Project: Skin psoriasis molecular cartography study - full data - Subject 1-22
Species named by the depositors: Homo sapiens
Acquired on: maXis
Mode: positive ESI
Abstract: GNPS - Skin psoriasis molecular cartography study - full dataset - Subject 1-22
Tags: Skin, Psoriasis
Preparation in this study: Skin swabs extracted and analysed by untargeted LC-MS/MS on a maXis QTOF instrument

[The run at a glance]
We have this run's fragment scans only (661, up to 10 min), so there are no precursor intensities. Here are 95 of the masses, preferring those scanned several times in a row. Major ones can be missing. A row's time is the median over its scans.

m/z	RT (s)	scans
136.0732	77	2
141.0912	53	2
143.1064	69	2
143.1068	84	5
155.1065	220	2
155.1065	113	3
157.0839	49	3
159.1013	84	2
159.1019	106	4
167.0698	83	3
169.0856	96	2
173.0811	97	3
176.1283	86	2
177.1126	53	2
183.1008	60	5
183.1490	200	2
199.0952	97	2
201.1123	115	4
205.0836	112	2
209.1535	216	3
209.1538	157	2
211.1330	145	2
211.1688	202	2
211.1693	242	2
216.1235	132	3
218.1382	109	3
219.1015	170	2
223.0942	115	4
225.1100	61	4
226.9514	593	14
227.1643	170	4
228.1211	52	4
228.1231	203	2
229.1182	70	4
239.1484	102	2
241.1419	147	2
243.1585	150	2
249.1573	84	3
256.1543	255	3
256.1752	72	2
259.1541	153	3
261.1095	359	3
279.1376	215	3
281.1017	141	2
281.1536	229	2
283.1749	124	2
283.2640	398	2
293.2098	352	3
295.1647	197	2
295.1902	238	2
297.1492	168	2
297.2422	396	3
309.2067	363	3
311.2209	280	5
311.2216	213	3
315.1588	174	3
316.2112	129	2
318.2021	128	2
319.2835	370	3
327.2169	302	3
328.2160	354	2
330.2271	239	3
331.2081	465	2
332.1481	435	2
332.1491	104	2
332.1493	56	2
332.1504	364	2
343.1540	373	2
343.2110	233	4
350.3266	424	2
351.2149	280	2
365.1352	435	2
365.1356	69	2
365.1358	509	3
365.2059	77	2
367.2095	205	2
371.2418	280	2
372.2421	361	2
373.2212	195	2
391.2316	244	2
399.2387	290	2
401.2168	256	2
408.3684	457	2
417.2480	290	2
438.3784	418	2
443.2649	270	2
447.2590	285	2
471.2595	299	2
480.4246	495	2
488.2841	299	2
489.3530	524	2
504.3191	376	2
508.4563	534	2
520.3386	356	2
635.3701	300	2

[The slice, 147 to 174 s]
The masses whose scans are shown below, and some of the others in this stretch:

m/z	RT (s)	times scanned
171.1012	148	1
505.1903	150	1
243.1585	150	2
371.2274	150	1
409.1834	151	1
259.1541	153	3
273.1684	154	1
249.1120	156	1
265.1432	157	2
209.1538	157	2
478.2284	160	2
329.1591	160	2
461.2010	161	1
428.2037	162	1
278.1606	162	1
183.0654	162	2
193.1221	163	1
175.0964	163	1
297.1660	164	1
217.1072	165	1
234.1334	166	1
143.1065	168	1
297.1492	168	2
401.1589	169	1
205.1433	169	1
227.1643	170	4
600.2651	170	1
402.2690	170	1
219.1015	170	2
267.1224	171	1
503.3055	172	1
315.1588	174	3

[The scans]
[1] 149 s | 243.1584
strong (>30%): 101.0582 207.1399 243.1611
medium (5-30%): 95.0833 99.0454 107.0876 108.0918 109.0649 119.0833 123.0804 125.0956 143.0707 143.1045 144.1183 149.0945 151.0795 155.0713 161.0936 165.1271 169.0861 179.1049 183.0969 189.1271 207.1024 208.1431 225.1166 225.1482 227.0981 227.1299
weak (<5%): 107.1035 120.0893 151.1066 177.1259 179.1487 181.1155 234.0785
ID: Ion formula C13H23O4+; adduct and structure open. This ion alone may not settle the call.

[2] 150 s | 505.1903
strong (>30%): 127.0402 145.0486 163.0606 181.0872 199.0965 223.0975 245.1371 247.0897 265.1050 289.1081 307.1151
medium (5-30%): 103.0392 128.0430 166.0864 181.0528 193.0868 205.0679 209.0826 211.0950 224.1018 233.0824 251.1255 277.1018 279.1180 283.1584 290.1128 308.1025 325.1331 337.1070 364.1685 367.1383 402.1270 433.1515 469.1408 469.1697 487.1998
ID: Ion formula C22H33O13+; adduct and structure open.
Peaks: 103.0392 = C4H7O3+; 145.0486 = C6H9O4+; 163.0606 = C6H11O5+; 181.0872 = C10H13O3+; 193.0868 = C11H13O3+; 199.0965 = C10H15O4+; 211.0950 = C11H15O4+; 223.0975 = C12H15O4+; 233.0824 = C13H13O4+; 245.1371 = C12H21O5+; 265.1050 = C14H17O5+; 307.1151 = C16H19O6+; 308.1025 = C19H16O4+•; 367.1383 = C18H23O8+; 433.1515 = C22H25O9+; 469.1697 = C22H29O11+

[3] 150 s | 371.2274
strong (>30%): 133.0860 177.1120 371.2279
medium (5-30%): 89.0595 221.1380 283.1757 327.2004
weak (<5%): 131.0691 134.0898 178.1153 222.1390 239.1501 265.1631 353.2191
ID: [M+H]+ of C16H34O9, probably Octaethylene glycol, OCCOCCOCCOCCOCCOCCOCCOCCO. Likely class: Organooxygen compounds.
Candidates for C16H34O9 [M+H]+, with the chance of each: Octaethylene glycol, OCCOCCOCCOCCOCCOCCOCCOCCO, p=0.86; other, p=0.14
Peaks: 89.0595 = C4H9O2+ (piece *CCOCCO); 133.0860 = C6H13O3+ (piece *CCOCCOCCO); 177.1120 = C8H17O4+ (piece *CCOCCOCCOCCO); 221.1380 = C10H21O5+ (piece *CCOCCOCCOCCOCCO); 239.1501 = C10H23O6+ (piece *OCCOCCOCCOCCOCCO); 265.1631 = C12H25O6+ (piece *CCOCCOCCOCCOCCOCCO); 283.1757 = C12H27O7+ (piece *OCCOCCOCCOCCOCCOCCO); 327.2004 = C14H31O8+; 371.2279 = precursor

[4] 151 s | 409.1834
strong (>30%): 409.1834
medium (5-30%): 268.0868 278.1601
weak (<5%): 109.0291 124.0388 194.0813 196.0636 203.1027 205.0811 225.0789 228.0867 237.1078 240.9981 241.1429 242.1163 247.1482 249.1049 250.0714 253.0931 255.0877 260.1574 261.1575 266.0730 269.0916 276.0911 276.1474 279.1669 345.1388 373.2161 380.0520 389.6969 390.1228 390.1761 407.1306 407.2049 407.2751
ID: Appears at about the same time as scan 3, and the two masses fit one molecule, C16H34O9, as [M+H]+ there and [M+K]+ here. That would make the ion C16H34KO9+.

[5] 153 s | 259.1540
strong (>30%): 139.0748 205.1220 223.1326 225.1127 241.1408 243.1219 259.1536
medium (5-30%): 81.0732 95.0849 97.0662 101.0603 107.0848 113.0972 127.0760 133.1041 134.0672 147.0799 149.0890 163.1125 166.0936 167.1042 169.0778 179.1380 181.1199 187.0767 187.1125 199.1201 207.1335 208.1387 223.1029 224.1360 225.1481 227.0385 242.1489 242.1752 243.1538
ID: Likely formula C13H22O5 ([M+H]+, ion C13H23O5+).
Peaks: 95.0849 = C7H11+; 101.0603 = C5H9O2+; 107.0848 = C8H11+; 113.0972 = C7H13O+; 127.0760 = C7H11O2+; 139.0748 = C8H11O2+; 147.0799 = C10H11O+; 163.1125 = C11H15O+; 187.1125 = C13H15O+; 205.1220 = C13H17O2+; 223.1326 = C13H19O3+; 225.1127 = C12H17O4+; 243.1219 = C12H19O5+; 259.1536 = precursor

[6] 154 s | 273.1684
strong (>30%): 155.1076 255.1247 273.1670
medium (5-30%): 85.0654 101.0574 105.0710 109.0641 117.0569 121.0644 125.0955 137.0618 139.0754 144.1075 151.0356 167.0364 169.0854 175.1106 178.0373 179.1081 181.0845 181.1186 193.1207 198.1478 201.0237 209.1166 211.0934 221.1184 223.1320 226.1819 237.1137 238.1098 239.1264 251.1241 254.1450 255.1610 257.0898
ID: By mass alone: 105.0710 C8H9+, 85.0654 C5H9O+.

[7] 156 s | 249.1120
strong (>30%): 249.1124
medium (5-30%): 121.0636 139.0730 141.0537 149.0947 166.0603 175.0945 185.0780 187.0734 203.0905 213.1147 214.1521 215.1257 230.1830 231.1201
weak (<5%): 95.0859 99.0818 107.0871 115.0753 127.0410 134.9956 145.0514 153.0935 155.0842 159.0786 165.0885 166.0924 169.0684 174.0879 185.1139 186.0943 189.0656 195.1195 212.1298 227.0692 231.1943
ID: Tentative composition C14H17O4+.

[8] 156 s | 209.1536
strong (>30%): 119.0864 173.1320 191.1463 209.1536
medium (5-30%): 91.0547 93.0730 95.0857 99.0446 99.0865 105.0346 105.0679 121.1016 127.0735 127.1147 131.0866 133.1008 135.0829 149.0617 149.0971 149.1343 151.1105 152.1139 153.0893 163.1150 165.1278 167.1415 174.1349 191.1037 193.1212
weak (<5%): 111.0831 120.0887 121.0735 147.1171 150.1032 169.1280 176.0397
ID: Ion formula C13H21O2+; adduct and structure open.
Peaks: 91.0547 = C7H7+; 95.0857 = C7H11+; 99.0446 = C5H7O2+; 105.0346 = C7H5O+; 119.0864 = C9H11+; 121.1016 = C9H13+; 131.0866 = C10H11+; 133.1008 = C10H13+; 147.1171 = C11H15+; 149.0971 = C10H13O+; 151.1105 = C10H15O+; 165.1278 = C11H17O+; 173.1320 = C13H17+; 193.1212 = C12H17O2+; 209.1536 = precursor

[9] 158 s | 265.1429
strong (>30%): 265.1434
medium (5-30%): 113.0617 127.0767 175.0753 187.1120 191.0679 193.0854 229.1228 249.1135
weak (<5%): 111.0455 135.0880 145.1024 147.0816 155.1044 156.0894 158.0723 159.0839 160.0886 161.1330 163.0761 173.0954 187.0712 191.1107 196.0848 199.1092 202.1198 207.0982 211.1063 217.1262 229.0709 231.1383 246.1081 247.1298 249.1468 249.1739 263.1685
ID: Ion formula C15H21O4+; adduct and structure open. May be an in-source fragment.

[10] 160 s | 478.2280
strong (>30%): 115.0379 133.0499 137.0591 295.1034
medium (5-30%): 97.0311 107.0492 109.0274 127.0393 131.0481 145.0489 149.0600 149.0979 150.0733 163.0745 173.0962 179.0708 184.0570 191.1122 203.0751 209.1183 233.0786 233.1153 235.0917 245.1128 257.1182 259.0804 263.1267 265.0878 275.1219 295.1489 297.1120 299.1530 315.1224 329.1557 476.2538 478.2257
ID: Likely CC(CCc1ccc(O)cc1)OC1OC(COC2OCC(O)(CO)C2O)C(O)C(O)C1O or a close isomer (C21H32O11, [M+NH4]+).
Peaks: 107.0492 = C7H7O+; 109.0274 = C6H5O2+; 115.0379 = C5H7O3+; 127.0393 = C6H7O3+; 131.0481 = C9H7O+; 133.0499 = C5H9O4+; 137.0591 = C8H9O2+; 145.0489 = C6H9O4+; 149.0600 = C9H9O2+; 163.0745 = C10H11O2+; 173.0962 = C12H13O+; 179.0708 = C10H11O3+; 209.1183 = C12H17O3+; 233.1153 = C14H17O3+; 257.1182 = C16H17O3+; 259.0804 = C11H15O7+; 295.1034 = C11H19O9+; 315.1224 = C18H19O5+; 478.2257 = precursor

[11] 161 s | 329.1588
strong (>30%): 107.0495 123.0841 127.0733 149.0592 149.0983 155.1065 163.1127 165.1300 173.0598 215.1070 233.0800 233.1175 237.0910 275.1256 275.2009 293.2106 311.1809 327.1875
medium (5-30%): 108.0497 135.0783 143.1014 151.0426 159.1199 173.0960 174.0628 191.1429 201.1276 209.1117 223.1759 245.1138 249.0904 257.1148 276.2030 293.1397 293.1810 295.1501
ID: Tentative composition C16H25O7+. Much of the strong signal is not assigned to this ion.

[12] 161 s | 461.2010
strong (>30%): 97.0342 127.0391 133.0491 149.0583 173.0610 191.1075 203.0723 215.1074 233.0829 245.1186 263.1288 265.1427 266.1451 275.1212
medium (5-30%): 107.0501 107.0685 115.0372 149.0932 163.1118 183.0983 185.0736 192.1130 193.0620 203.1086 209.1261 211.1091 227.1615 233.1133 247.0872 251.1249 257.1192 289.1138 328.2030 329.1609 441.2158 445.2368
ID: Likely formula C21H32O11 ([M+H]+, ion C21H33O11+).

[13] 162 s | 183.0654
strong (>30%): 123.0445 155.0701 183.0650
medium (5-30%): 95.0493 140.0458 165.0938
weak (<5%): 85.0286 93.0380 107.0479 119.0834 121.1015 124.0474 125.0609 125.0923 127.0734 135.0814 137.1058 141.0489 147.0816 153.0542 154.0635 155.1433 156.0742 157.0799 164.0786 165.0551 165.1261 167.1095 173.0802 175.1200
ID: Tentatively Syringaldehyde, COc1cc(C=O)cc(OC)c1O (C9H10O4, [M+H]+).
Candidates for C9H10O4 [M+H]+, with the chance of each: Syringaldehyde, COc1cc(C=O)cc(OC)c1O, p=0.69; other, p=0.31
Peaks: 95.0493 = C6H7O+; 123.0445 = C7H7O2+; 140.0458 = C7H8O3+•; 153.0542 = C8H9O3+; 155.0701 = C8H11O3+; 183.0650 = precursor

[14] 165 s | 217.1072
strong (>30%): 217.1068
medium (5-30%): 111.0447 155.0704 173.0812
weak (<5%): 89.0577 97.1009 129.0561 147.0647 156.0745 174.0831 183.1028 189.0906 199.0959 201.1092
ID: Tentatively Lactone G (AA-DEG), O=C1CCCCC(=O)OCCOCCO1 (C10H16O5, [M+H]+). This scan alone may not settle the call.
Candidates for C10H16O5 [M+H]+, with the chance of each: Lactone G (AA-DEG), O=C1CCCCC(=O)OCCOCCO1, p=0.58; other, p=0.42
Peaks: 111.0447 = C6H7O2+; 155.0704 = C8H11O3+; 173.0812 = C8H13O4+; 199.0959 = C10H15O4+; 217.1068 = precursor

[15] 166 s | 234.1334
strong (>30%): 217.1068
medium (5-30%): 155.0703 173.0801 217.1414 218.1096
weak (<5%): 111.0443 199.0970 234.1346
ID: Elutes with scan 14, and together they fit one molecule, C10H16O5, as [M+H]+ there and [M+NH4]+ here. So this ion is probably C10H20NO5+.
Peaks: 111.0443 = C6H7O2+; 155.0703 = C8H11O3+; 173.0801 = C8H13O4+; 217.1068 = C10H17O5+; 234.1346 = precursor

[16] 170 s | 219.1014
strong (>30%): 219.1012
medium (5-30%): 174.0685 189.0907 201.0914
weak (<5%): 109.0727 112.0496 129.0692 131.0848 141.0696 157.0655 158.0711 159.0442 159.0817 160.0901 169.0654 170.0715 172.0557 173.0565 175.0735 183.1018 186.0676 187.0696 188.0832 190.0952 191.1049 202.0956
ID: Ion formula C13H15O3+; adduct and structure open.
Peaks: 129.0692 = C10H9+; 131.0848 = C10H11+; 141.0696 = C11H9+; 157.0655 = C11H9O+; 169.0654 = C12H9O+; 174.0685 = C11H10O2+•; 186.0676 = C12H10O2+•; 189.0907 = C12H13O2+; 201.0914 = C13H13O2+; 219.1012 = precursor

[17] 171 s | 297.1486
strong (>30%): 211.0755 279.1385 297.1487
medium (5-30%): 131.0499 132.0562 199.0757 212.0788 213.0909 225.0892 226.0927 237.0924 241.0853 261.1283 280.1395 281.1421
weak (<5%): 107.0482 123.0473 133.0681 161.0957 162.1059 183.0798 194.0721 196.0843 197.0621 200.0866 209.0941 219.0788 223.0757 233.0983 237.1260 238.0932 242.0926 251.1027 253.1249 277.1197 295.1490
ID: Ion formula C19H21O3+; adduct and structure open.
Peaks: 107.0482 = C7H7O+; 131.0499 = C9H7O+; 161.0957 = C11H13O+; 199.0757 = C13H11O2+; 211.0755 = C14H11O2+; 213.0909 = C14H13O2+; 223.0757 = C15H11O2+; 225.0892 = C15H13O2+; 237.0924 = C16H13O2+; 241.0853 = C15H13O3+; 261.1283 = C19H17O+; 279.1385 = C19H19O2+; 297.1487 = precursor

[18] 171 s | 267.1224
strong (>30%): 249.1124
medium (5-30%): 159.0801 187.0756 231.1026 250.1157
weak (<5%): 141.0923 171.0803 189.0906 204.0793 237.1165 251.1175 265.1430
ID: Likely formula C14H18O5 ([M+H]+, ion C14H19O5+).
Peaks: 159.0801 = C11H11O+; 187.0756 = C12H11O2+; 231.1026 = C14H15O3+; 249.1124 = C14H17O4+

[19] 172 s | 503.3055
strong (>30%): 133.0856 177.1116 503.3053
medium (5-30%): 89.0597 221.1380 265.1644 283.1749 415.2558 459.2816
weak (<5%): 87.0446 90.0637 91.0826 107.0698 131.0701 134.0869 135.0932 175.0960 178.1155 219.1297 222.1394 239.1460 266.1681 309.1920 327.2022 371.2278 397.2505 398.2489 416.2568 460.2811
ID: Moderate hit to undecaethylene glycol, OCCOCCOCCOCCOCCOCCOCCOCCOCCOCCOCCO; C22H46O12 as [M+H]+. The formula is firmer than the structure.
Peaks: 87.0446 = C4H7O2+; 89.0597 = C4H9O2+; 107.0698 = C4H11O3+; 131.0701 = C6H11O3+; 133.0856 = C6H13O3+; 175.0960 = C8H15O4+; 177.1116 = C8H17O4+; 221.1380 = C10H21O5+; 265.1644 = C12H25O6+; 283.1749 = C12H27O7+; 327.2022 = C14H31O8+; 459.2816 = C20H43O11+; 503.3053 = precursor

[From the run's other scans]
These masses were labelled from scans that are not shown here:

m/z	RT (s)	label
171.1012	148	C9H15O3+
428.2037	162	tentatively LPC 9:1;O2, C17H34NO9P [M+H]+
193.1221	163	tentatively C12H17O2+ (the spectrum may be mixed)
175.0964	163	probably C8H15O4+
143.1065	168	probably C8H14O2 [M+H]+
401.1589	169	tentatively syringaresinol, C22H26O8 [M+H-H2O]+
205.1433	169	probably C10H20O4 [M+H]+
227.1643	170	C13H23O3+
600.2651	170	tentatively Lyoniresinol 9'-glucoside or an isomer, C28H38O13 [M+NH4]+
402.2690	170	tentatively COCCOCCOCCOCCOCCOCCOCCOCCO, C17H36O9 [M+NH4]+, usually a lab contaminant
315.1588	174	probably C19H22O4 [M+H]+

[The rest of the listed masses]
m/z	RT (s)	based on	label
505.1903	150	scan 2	C22H33O13+
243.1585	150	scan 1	probably C13H23O4+
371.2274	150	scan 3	likely Octaethylene glycol, C16H34O9 [M+H]+, usually a lab contaminant
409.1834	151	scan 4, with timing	probably [M+K]+ of the molecule that gives 371.2274 (likely Octaethylene glycol), usually a lab contaminant
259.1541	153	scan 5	probably C13H22O5 [M+H]+
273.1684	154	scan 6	not assigned
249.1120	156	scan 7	tentatively C14H17O4+
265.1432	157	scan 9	probably C15H21O4+
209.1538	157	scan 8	C13H21O2+
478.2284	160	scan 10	likely CC(CCc1ccc(O)cc1)OC1OC(COC2OCC(O)(CO)C2O)C(O)C(O)C1O or an isomer, C21H32O11 [M+NH4]+
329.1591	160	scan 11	tentatively C16H25O7+ (the spectrum may be mixed)
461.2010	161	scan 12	probably C21H32O11 [M+H]+
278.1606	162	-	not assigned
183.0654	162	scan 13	tentatively Syringaldehyde, C9H10O4 [M+H]+
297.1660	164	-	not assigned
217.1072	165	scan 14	tentatively Lactone G (AA-DEG), C10H16O5 [M+H]+, usually a lab contaminant
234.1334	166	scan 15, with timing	probably [M+NH4]+ of the molecule that gives 217.1072 (tentatively Lactone G (AA-DEG)), usually a lab contaminant
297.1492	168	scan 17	C19H21O3+
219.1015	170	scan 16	C13H15O3+
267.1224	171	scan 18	probably C14H18O5 [M+H]+
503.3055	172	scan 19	tentatively undecaethylene glycol or an isomer, C22H46O12 [M+H]+, usually a lab contaminant

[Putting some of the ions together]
- At 150 s, 2 masses probably come from one molecule, likely Octaethylene glycol (C16H34O9), usually a lab contaminant: 371.2274 [M+H]+ and 409.1834 [M+K]+.
- At 165 s, 2 masses probably come from one molecule, tentatively Lactone G (AA-DEG) (C10H16O5), usually a lab contaminant: 217.1072 [M+H]+ and 234.1334 [M+NH4]+.